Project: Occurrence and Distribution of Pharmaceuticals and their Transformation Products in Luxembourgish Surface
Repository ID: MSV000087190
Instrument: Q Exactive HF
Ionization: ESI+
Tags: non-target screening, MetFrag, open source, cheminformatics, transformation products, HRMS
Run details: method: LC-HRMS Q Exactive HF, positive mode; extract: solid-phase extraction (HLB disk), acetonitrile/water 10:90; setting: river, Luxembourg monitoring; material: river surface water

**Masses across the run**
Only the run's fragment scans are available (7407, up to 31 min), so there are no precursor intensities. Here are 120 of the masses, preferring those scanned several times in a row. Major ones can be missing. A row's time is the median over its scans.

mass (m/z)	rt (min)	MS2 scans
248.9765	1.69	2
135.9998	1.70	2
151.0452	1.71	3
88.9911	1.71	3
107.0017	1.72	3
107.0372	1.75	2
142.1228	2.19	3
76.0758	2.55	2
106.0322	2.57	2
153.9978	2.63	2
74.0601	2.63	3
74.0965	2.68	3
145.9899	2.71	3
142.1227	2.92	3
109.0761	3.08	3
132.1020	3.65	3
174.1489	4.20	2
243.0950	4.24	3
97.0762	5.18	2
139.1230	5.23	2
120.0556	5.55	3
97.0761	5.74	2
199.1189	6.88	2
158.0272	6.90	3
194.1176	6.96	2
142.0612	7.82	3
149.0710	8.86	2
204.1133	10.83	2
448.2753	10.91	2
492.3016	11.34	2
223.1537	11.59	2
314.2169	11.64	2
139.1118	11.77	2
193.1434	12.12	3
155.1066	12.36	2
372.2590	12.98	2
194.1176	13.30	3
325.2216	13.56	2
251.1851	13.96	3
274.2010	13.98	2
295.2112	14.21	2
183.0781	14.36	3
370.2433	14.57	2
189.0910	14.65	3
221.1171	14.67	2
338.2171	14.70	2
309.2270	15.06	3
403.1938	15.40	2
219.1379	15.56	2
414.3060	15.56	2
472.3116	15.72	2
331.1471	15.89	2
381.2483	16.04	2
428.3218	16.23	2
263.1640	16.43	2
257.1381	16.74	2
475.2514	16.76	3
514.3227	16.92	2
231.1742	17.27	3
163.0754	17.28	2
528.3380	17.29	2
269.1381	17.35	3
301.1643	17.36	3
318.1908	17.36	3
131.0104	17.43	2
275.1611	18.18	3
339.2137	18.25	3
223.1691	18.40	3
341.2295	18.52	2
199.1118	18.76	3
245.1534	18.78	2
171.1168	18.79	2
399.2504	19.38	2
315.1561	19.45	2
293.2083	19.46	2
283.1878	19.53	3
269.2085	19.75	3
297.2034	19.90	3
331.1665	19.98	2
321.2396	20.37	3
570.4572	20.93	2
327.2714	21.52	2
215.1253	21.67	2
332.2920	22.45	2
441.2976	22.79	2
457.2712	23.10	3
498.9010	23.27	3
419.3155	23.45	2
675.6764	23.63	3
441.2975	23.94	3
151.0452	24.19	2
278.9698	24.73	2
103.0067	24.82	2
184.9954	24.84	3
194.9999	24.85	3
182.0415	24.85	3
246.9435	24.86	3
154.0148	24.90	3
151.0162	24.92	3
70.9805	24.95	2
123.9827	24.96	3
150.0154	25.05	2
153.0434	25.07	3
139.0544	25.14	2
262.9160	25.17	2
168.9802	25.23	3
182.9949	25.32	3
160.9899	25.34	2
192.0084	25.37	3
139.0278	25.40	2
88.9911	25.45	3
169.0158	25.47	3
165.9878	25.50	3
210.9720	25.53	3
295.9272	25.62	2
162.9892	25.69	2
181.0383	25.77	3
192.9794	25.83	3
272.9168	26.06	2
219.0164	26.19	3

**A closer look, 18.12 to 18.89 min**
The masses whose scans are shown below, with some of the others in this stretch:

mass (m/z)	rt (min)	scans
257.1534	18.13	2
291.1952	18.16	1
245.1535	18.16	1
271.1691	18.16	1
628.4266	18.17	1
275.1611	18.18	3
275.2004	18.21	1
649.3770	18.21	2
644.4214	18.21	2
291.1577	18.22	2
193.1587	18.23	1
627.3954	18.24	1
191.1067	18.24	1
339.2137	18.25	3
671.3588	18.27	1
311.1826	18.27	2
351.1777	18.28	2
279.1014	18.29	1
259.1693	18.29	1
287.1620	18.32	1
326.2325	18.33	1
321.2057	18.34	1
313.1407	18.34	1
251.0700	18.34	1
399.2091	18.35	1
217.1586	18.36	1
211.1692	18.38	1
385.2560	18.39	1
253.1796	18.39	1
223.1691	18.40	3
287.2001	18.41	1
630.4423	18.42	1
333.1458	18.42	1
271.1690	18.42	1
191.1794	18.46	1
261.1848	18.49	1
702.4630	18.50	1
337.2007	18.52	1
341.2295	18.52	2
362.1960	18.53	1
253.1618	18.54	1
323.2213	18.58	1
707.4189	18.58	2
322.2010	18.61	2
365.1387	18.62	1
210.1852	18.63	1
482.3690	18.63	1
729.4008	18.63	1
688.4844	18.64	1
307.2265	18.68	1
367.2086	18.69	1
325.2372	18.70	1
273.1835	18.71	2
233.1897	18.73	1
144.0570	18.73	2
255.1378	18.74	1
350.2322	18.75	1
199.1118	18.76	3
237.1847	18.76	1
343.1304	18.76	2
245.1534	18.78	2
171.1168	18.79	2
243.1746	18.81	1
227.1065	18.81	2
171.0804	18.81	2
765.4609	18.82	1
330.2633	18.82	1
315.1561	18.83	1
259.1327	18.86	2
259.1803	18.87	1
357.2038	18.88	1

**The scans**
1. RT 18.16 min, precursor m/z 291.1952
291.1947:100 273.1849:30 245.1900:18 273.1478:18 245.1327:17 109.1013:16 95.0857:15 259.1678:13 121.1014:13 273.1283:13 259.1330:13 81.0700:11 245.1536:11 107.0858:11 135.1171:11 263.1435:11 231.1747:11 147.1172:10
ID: Composition C18H27O3+; not identified further.
Annotated peaks: 81.0700 C6H9+ | 95.0857 C7H11+ | 107.0858 C8H11+ | 109.1013 C8H13+ | 121.1014 C9H13+ | 135.1171 C10H15+ | 147.1172 C11H15+ | 231.1747 C16H23O+ (C2H4O2 lost) | 245.1536 C16H21O2+ (C2H6O lost) | 245.1900 C17H25O+ (CH2O2 lost) | 273.1849 C18H25O2+ (H2O lost) | 291.1947 precursor

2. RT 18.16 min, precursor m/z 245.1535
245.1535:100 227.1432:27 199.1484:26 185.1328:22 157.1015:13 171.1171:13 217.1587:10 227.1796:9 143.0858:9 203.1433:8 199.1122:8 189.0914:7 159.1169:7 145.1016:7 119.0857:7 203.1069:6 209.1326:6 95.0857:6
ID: Composition C16H21O2+; not identified further.
Annotated peaks: 95.0857 C7H11+ | 119.0857 C9H11+ | 143.0858 C11H11+ | 145.1016 C11H13+ | 157.1015 C12H13+ (C4H8O2 lost) | 159.1169 C12H15+ (C4H6O2 lost) | 171.1171 C13H15+ (C3H6O2 lost) | 185.1328 C14H17+ (C2H4O2 lost) | 189.0914 C12H13O2+ (C4H8 lost) | 199.1122 C14H15O+ (C2H6O lost) | 199.1484 C15H19+ (CH2O2 lost) | 203.1069 C13H15O2+ (C3H6 lost) | 203.1433 C14H19O+ (C2H2O lost) | 209.1326 C16H17+ (2 H2O lost) | 217.1587 C15H21O+ (CO lost) | 227.1432 C16H19O+ (H2O lost) | 245.1535 precursor

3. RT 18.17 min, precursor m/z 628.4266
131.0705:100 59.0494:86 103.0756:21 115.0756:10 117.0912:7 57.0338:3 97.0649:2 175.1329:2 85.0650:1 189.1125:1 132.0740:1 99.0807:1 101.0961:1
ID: Ion C30H62NO12+, likely [M+NH4]+ of C30H58O12; structure open.
Annotated peaks: 59.0494 C3H7O+ | 103.0756 C5H11O2+ | 115.0756 C6H11O2+ | 117.0912 C6H13O2+ | 131.0705 C6H11O3+

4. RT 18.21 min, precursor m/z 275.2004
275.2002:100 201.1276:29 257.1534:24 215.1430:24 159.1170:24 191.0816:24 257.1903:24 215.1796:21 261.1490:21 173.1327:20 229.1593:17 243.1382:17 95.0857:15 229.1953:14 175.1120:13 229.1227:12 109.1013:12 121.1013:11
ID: Composition C18H27O2+; not identified further.
Annotated peaks: 95.0857 C7H11+ | 109.1013 C8H13+ | 121.1013 C9H13+ | 159.1170 C12H15+ | 173.1327 C13H17+ | 175.1120 C12H15O+ | 201.1276 C14H17O+ (C4H10O lost) | 215.1430 C15H19O+ (C3H8O lost) | 215.1796 C16H23+ (C2H4O2 lost) | 229.1593 C16H21O+ (C2H6O lost) | 229.1953 C17H25+ (CH2O2 lost) | 257.1903 C18H25O+ (H2O lost) | 275.2002 precursor

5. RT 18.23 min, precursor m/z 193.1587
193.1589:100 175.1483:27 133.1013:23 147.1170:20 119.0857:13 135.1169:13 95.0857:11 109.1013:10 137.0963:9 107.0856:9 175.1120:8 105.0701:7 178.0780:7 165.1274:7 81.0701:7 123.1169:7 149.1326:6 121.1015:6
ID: Composition C13H21O+; not identified further.
Annotated peaks: 81.0701 C6H9+ | 95.0857 C7H11+ (C6H10O lost) | 105.0701 C8H9+ (C5H12O lost) | 107.0856 C8H11+ (C5H10O lost) | 109.1013 C8H13+ (C5H8O lost) | 119.0857 C9H11+ (C4H10O lost) | 121.1015 C9H13+ (C4H8O lost) | 123.1169 C9H15+ (C4H6O lost) | 133.1013 C10H13+ (C3H8O lost) | 135.1169 C10H15+ (C3H6O lost) | 137.0963 C9H13O+ (C4H8 lost) | 147.1170 C11H15+ (C2H6O lost) | 149.1326 C11H17+ (C2H4O lost) | 165.1274 C11H17O+ (C2H4 lost) | 175.1483 C13H19+ (H2O lost) | 193.1589 precursor

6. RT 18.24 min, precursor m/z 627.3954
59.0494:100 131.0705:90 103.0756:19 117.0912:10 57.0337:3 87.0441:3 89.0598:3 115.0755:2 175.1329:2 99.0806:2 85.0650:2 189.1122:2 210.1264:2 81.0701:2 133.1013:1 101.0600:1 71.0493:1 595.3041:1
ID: Composition C30H59O13+; not identified further.
Annotated peaks: 59.0494 C3H7O+ | 103.0756 C5H11O2+ | 117.0912 C6H13O2+ | 131.0705 C6H11O3+

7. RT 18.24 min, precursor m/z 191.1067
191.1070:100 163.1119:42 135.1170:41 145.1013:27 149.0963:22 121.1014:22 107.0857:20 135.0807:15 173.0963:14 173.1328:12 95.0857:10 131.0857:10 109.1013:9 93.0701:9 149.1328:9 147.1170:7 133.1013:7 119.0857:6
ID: Composition C12H15O2+; not identified further.
Annotated peaks: 93.0701 C7H9+ (C5H6O2 lost) | 95.0857 C7H11+ (C5H4O2 lost) | 107.0857 C8H11+ (C4H4O2 lost) | 109.1013 C8H13+ (C4H2O2 lost) | 119.0857 C9H11+ (C3H4O2 lost) | 121.1014 C9H13+ (C3H2O2 lost) | 131.0857 C10H11+ (C2H4O2 lost) | 133.1013 C10H13+ (C2H2O2 lost) | 135.0807 C9H11O+ (C3H4O lost) | 135.1170 C10H15+ (C2O2 lost) | 145.1013 C11H13+ (CH2O2 lost) | 147.1170 C11H15+ (CO2 lost) | 149.0963 C10H13O+ (C2H2O lost) | 163.1119 C11H15O+ (CO lost) | 173.0963 C12H13O+ (H2O lost) | 191.1070 precursor

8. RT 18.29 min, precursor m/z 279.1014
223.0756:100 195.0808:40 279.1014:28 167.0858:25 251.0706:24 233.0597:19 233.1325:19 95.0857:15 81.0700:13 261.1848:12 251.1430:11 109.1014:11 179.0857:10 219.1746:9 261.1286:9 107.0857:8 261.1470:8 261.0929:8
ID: Composition C18H15O3+; not identified further.
Annotated peaks: 81.0700 C6H9+ | 167.0858 C13H11+ | 179.0857 C14H11+ | 195.0808 C14H11O+ (C4H4O2 lost) | 223.0756 C15H11O2+ (C3H4O lost) | 233.0597 C16H9O2+ (C2H6O lost) | 251.0706 C16H11O3+ (C2H4 lost) | 279.1014 precursor

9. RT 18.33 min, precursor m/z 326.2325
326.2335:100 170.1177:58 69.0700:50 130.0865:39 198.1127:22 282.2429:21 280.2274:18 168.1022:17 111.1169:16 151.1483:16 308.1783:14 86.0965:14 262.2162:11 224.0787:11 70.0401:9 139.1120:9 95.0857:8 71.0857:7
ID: Composition C18H32NO4+; not identified further.
Annotated peaks: 69.0700 C5H9+ | 71.0857 C5H11+ | 86.0965 C5H12N+ | 95.0857 C7H11+ | 111.1169 C8H15+ | 130.0865 C6H12NO2+ | 139.1120 C9H15O+ | 151.1483 C11H19+ | 168.1022 C9H14NO2+ | 170.1177 C9H16NO2+ | 198.1127 C10H16NO3+ | 262.2162 C17H28NO+ (CH2O2 + H2O lost) | 280.2274 C17H30NO2+ (CH2O2 lost) | 282.2429 C17H32NO2+ (CO2 lost) | 326.2335 precursor

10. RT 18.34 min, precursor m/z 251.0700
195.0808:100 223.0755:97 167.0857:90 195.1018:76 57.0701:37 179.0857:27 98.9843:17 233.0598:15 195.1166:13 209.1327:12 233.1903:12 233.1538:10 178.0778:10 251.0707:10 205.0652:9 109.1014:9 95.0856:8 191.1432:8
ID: Composition C16H11O3+; not identified further.
Annotated peaks: 167.0857 C13H11+ (C3O3 lost) | 179.0857 C14H11+ (C2O3 lost) | 195.0808 C14H11O+ (C2O2 lost) | 205.0652 C15H9O+ (CH2O2 lost) | 223.0755 C15H11O2+ (CO lost) | 233.0598 C16H9O2+ (H2O lost) | 251.0707 precursor

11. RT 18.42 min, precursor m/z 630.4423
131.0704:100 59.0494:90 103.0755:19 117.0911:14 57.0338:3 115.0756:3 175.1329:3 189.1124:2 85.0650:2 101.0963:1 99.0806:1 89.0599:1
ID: Ion C30H64NO12+, likely [M+NH4]+ of C30H60O12; structure open.
Structure candidates for C30H60O12 [M+NH4]+, most likely first: CC(O)COC(C)COC(C)COC(C)COC(C)COC(C)COC(C)COC(C)COC(C)COC(C)C(=O)O (in silico): 0.11 | CC(O)COC(C)COC(C)COC(C)COC(C)COC(C)COC(C)COC(C)COC(C)COCCC(=O)O: 0.04 | none of these: 0.85
Annotated peaks: 59.0494 C3H7O+ | 103.0755 C5H11O2+ | 117.0911 C6H13O2+ | 131.0704 C6H11O3+

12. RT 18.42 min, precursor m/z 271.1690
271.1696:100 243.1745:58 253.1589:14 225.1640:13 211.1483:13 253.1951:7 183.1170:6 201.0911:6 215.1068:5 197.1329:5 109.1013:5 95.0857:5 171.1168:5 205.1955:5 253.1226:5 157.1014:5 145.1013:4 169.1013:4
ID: Composition C18H23O2+; not identified further.
Annotated peaks: 95.0857 C7H11+ | 109.1013 C8H13+ | 145.1013 C11H13+ | 157.1014 C12H13+ | 169.1013 C13H13+ | 171.1168 C13H15+ | 183.1170 C14H15+ (C4H8O2 lost) | 197.1329 C15H17+ (C3H6O2 lost) | 201.0911 C13H13O2+ (C5H10 lost) | 211.1483 C16H19+ (C2H4O2 lost) | 215.1068 C14H15O2+ (C4H8 lost) | 225.1640 C17H21+ (CH2O2 lost) | 243.1745 C17H23O+ (CO lost) | 253.1589 C18H21O+ (H2O lost) | 271.1696 precursor

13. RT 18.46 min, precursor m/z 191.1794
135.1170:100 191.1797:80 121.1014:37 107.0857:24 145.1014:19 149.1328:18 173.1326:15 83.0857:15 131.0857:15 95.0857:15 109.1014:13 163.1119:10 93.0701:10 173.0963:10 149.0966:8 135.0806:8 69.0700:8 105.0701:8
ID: Composition C14H23+; not identified further.
Annotated peaks: 69.0700 C5H9+ | 83.0857 C6H11+ | 93.0701 C7H9+ (C7H14 lost) | 95.0857 C7H11+ (C7H12 lost) | 105.0701 C8H9+ (C6H14 lost) | 107.0857 C8H11+ (C6H12 lost) | 109.1014 C8H13+ (C6H10 lost) | 121.1014 C9H13+ (C5H10 lost) | 135.1170 C10H15+ (C4H8 lost) | 149.1328 C11H17+ (C3H6 lost) | 191.1797 precursor

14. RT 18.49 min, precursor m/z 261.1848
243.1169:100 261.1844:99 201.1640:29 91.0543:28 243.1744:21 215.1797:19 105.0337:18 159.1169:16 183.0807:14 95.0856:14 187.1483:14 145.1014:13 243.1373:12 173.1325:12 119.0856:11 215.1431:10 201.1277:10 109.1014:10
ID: Composition C17H25O2+; not identified further.
Annotated peaks: 91.0543 C7H7+ | 95.0856 C7H11+ | 105.0337 C7H5O+ | 109.1014 C8H13+ | 119.0856 C9H11+ | 145.1014 C11H13+ | 159.1169 C12H15+ | 173.1325 C13H17+ (C4H8O2 lost) | 187.1483 C14H19+ (C3H6O2 lost) | 201.1277 C14H17O+ (C3H8O lost) | 201.1640 C15H21+ (C2H4O2 lost) | 215.1431 C15H19O+ (C2H6O lost) | 215.1797 C16H23+ (CH2O2 lost) | 243.1744 C17H23O+ (H2O lost) | 261.1844 precursor

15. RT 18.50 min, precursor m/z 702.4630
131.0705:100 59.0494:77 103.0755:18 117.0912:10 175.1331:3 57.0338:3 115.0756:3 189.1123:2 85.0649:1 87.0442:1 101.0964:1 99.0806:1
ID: Ion C33H68NO14+, likely [M+NH4]+ of C33H64O14; structure open. Likely class: Carboxylic acids and derivatives.
Annotated peaks: 59.0494 C3H7O+ | 103.0755 C5H11O2+ | 117.0912 C6H13O2+ | 131.0705 C6H11O3+

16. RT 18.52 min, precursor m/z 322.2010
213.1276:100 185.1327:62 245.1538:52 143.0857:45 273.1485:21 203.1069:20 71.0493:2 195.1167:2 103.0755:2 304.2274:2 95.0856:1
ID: Composition C18H28NO4+; not identified further.
Annotated peaks: 143.0857 C11H11+ | 185.1327 C14H17+ | 203.1069 C13H15O2+ | 213.1276 C15H17O+ | 245.1538 C16H21O2+ (C2H7NO2 lost) | 273.1485 C17H21O3+

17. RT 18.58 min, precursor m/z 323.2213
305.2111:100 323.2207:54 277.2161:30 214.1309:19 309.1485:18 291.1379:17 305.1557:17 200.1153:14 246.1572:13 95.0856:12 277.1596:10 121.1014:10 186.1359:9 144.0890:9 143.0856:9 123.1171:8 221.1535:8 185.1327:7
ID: Composition C19H31O4+; not identified further.
Annotated peaks: 95.0856 C7H11+ | 121.1014 C9H13+ | 123.1171 C9H15+ | 143.0856 C11H11+ | 221.1535 C14H21O2+ | 277.2161 C18H29O2+ (CH2O2 lost) | 305.2111 C19H29O3+ (H2O lost) | 323.2207 precursor

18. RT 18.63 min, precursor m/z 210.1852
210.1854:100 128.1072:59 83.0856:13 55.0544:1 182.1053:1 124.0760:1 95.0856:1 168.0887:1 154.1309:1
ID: Composition C13H24NO+; not identified further.
Annotated peaks: 83.0856 C6H11+ | 128.1072 C7H14NO+ (C6H10 lost) | 210.1854 precursor

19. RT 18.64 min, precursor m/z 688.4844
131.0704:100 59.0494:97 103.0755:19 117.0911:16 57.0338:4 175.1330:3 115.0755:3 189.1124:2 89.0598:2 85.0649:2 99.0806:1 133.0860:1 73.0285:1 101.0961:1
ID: Ion C33H70NO13+, likely [M+NH4]+ of C33H66O13; structure open. Likely class: Organooxygen compounds.
Structure candidates for C33H66O13 [M+NH4]+, most likely first: CC(O)COC(C)COC(C)COC(C)COC(C)COC(C)COC(C)COC(C)COC(C)COC(C)COC(C)C(=O)O (in silico): 0.10 | CC(O)COC(C)COC(C)COC(C)COC(C)COC(C)COC(C)COC(C)COC(C)COC(C)COCCC(=O)O: 0.08 | none of these: 0.82
Annotated peaks: 57.0338 C3H5O+ | 59.0494 C3H7O+ | 103.0755 C5H11O2+ | 117.0911 C6H13O2+ | 131.0704 C6H11O3+

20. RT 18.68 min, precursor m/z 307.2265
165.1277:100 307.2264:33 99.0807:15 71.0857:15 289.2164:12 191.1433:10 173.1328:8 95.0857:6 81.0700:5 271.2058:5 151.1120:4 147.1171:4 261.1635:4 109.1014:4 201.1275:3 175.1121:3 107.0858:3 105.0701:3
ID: Composition C19H31O3+; not identified further.
Structure candidates for C19H30O3 [M+H]+, most likely first: 9-(3-methyl-5-pentylfuran-2-yl)non-8-enoic acid, CCCCCc1cc(C)c(C=CCCCCCCC(=O)O)o1: 0.17 | none of these: 0.83
Annotated peaks: 71.0857 C5H11+ | 81.0700 C6H9+ | 95.0857 C7H11+ | 99.0807 C6H11O+ | 151.1120 C10H15O+ | 165.1277 C11H17O+ | 173.1328 C13H17+ | 191.1433 C13H19O+ | 271.2058 C19H27O+ (2 H2O lost) | 289.2164 C19H29O2+ (H2O lost) | 307.2264 precursor

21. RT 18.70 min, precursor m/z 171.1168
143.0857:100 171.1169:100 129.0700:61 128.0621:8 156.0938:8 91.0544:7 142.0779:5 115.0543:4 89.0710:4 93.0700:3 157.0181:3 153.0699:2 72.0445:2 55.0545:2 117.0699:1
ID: Composition C13H15+; not identified further.
Annotated peaks: 91.0544 C7H7+ (C6H8 lost) | 129.0700 C10H9+ (C3H6 lost) | 143.0857 C11H11+ (C2H4 lost) | 171.1169 precursor

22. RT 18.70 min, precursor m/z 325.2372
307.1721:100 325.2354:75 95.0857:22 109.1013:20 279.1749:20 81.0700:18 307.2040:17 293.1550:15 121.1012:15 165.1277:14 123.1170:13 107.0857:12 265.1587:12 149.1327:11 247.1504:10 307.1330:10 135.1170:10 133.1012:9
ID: Composition C19H33O4+; not identified further. This ion alone may not settle the call.

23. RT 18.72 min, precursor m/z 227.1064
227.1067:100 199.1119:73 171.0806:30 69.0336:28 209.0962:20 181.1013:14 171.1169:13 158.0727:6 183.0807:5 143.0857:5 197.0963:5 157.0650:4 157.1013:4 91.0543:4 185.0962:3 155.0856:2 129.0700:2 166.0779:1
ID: Composition C15H15O2+; not identified further.
Annotated peaks: 69.0336 C4H5O+ | 91.0543 C7H7+ | 143.0857 C11H11+ (C4H4O2 lost) | 157.0650 C11H9O+ (C4H6O lost) | 157.1013 C12H13+ (C3H2O2 lost) | 171.0806 C12H11O+ (C3H4O lost) | 171.1169 C13H15+ (C2O2 lost) | 181.1013 C14H13+ (CH2O2 lost) | 183.0807 C13H11O+ (C2H4O lost) | 185.0962 C13H13O+ (C2H2O lost) | 197.0963 C14H13O+ (CH2O lost) | 199.1119 C14H15O+ (CO lost) | 209.0962 C15H13O+ (H2O lost) | 227.1067 precursor

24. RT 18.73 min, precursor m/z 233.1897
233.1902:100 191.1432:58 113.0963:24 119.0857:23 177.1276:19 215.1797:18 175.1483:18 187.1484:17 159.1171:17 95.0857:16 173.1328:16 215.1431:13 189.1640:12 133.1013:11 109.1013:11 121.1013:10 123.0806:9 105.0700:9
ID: Composition C16H25O+; not identified further.
Annotated peaks: 95.0857 C7H11+ | 105.0700 C8H9+ | 109.1013 C8H13+ | 113.0963 C7H13O+ | 119.0857 C9H11+ | 121.1013 C9H13+ | 123.0806 C8H11O+ | 133.1013 C10H13+ | 159.1171 C12H15+ (C4H10O lost) | 173.1328 C13H17+ (C3H8O lost) | 175.1483 C13H19+ (C3H6O lost) | 177.1276 C12H17O+ (C4H8 lost) | 187.1484 C14H19+ (C2H6O lost) | 189.1640 C14H21+ (C2H4O lost) | 191.1432 C13H19O+ (C3H6 lost) | 215.1797 C16H23+ (H2O lost) | 233.1902 precursor

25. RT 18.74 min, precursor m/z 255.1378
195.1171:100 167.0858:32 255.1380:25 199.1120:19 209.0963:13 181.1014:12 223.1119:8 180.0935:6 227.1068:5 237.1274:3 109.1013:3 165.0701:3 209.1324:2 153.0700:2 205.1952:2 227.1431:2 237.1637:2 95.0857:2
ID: Composition C17H19O2+; not identified further.
Annotated peaks: 167.0858 C13H11+ (C4H8O2 lost) | 181.1014 C14H13+ (C3H6O2 lost) | 195.1171 C15H15+ (C2H4O2 lost) | 199.1120 C14H15O+ (C3H4O lost) | 209.0963 C15H13O+ (C2H6O lost) | 223.1119 C16H15O+ (CH4O lost) | 227.1068 C15H15O2+ (C2H4 lost) | 255.1380 precursor

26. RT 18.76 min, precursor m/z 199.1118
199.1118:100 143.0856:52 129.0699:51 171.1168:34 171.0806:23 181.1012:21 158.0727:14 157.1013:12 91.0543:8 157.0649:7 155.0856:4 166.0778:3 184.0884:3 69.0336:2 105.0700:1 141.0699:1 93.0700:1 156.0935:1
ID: Composition C14H15O+; not identified further.
Annotated peaks: 69.0336 C4H5O+ | 91.0543 C7H7+ | 129.0699 C10H9+ (C4H6O lost) | 143.0856 C11H11+ (C3H4O lost) | 155.0856 C12H11+ (C2H4O lost) | 157.0649 C11H9O+ (C3H6 lost) | 157.1013 C12H13+ (C2H2O lost) | 158.0727 C11H10O+• | 171.0806 C12H11O+ (C2H4 lost) | 171.1168 C13H15+ (CO lost) | 181.1012 C14H13+ (H2O lost) | 199.1118 precursor

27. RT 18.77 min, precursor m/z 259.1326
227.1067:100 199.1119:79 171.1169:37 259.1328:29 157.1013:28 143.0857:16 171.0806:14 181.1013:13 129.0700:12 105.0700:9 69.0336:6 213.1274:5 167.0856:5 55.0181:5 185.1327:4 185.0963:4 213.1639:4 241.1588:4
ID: Composition C16H19O3+; not identified further.
Annotated peaks: 55.0181 C3H3O+ | 69.0336 C4H5O+ | 105.0700 C8H9+ | 129.0700 C10H9+ | 143.0857 C11H11+ | 157.1013 C12H13+ | 167.0856 C13H11+ (C3H8O3 lost) | 171.0806 C12H11O+ (C4H8O2 lost) | 171.1169 C13H15+ (C3H4O3 lost) | 181.1013 C14H13+ (C2H6O3 lost) | 185.0963 C13H13O+ (C3H6O2 lost) | 185.1327 C14H17+ (C2H2O3 lost) | 199.1119 C14H15O+ (C2H4O2 lost) | 213.1274 C15H17O+ (CH2O2 lost) | 227.1067 C15H15O2+ (CH4O lost) | 259.1328 precursor

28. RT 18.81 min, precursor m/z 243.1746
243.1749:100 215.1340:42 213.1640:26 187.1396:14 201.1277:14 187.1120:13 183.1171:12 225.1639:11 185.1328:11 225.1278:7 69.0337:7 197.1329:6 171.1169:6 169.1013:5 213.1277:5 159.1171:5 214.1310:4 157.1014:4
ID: Composition C17H23O+; not identified further.
Annotated peaks: 69.0337 C4H5O+ | 157.1014 C12H13+ (C5H10O lost) | 159.1171 C12H15+ (C5H8O lost) | 169.1013 C13H13+ (C4H10O lost) | 171.1169 C13H15+ (C4H8O lost) | 183.1171 C14H15+ (C3H8O lost) | 185.1328 C14H17+ (C3H6O lost) | 187.1120 C13H15O+ (C4H8 lost) | 197.1329 C15H17+ (C2H6O lost) | 201.1277 C14H17O+ (C3H6 lost) | 213.1277 C15H17O+ (C2H6 lost) | 213.1640 C16H21+ (CH2O lost) | 225.1639 C17H21+ (H2O lost) | 243.1749 precursor

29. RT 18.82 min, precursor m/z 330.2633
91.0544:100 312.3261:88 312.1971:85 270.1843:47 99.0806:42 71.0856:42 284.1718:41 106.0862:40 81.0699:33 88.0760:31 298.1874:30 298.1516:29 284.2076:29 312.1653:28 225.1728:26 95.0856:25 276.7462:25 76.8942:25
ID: Tentative composition C18H36NO4+.

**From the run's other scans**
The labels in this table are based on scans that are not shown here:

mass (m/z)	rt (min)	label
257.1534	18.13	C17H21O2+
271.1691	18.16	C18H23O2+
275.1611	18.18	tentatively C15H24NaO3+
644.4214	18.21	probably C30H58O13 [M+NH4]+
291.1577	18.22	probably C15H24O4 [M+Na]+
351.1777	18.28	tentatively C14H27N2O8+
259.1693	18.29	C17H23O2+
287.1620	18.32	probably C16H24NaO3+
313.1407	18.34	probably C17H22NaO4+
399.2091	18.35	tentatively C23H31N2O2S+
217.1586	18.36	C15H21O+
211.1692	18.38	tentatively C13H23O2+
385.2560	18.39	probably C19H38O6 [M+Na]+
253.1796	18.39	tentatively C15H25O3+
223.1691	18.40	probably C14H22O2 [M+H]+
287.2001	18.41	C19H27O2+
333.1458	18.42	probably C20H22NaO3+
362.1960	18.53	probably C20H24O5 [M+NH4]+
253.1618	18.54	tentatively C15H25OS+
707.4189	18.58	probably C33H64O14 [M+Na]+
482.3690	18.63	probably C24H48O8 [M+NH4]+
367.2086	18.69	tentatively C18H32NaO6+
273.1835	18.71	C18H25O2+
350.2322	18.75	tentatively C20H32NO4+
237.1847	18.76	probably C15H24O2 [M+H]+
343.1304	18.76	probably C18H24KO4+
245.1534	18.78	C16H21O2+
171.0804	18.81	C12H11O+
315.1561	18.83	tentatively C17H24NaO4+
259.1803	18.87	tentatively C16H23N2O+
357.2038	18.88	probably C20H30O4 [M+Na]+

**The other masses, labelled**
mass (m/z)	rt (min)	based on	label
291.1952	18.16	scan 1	C18H27O3+
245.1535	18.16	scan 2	C16H21O2+
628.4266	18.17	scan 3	probably C30H58O12 [M+NH4]+
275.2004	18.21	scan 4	C18H27O2+
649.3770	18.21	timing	probably [M+Na]+ of the molecule that gives 644.4214 (C30H58O13)
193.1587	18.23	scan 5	C13H21O+
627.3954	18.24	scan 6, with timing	probably [M+H]+ of the molecule that gives 644.4214 (C30H58O13)
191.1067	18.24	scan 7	C12H15O2+
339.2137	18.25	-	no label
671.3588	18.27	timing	probably [M+2Na-H]+ of the molecule that gives 644.4214 (C30H58O13)
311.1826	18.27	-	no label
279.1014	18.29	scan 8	C18H15O3+
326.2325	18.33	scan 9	C18H32NO4+
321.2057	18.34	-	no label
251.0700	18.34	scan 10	C16H11O3+
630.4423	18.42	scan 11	probably C30H60O12 [M+NH4]+
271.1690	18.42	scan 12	C18H23O2+
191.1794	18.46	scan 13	C14H23+
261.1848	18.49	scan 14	C17H25O2+
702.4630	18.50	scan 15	probably C33H64O14 [M+NH4]+
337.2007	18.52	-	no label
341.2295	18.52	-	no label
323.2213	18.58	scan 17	C19H31O4+
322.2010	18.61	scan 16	C18H28NO4+
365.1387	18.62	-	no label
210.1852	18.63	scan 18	C13H24NO+
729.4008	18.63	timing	probably [M+2Na-H]+ of the molecule that gives 707.4189 (C33H64O14)
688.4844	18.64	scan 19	probably C33H66O13 [M+NH4]+
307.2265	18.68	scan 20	C19H31O3+
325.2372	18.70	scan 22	probably C19H33O4+
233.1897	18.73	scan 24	C16H25O+
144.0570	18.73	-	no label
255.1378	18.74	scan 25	C17H19O2+
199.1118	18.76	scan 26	C14H15O+
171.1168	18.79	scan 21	C13H15+
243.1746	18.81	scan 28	C17H23O+
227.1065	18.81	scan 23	C15H15O2+
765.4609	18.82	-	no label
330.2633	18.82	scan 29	tentatively C18H36NO4+
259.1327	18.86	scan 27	C16H19O3+

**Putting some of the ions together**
- At 18.21 min, 4 masses probably come from one molecule, C30H58O13: 644.4214 [M+NH4]+, 627.3954 [M+H]+, 649.3770 [M+Na]+ and 671.3588 [M+2Na-H]+.
- At 18.58 min, 2 masses probably come from one molecule, C33H64O14: 707.4189 [M+Na]+ and 729.4008 [M+2Na-H]+.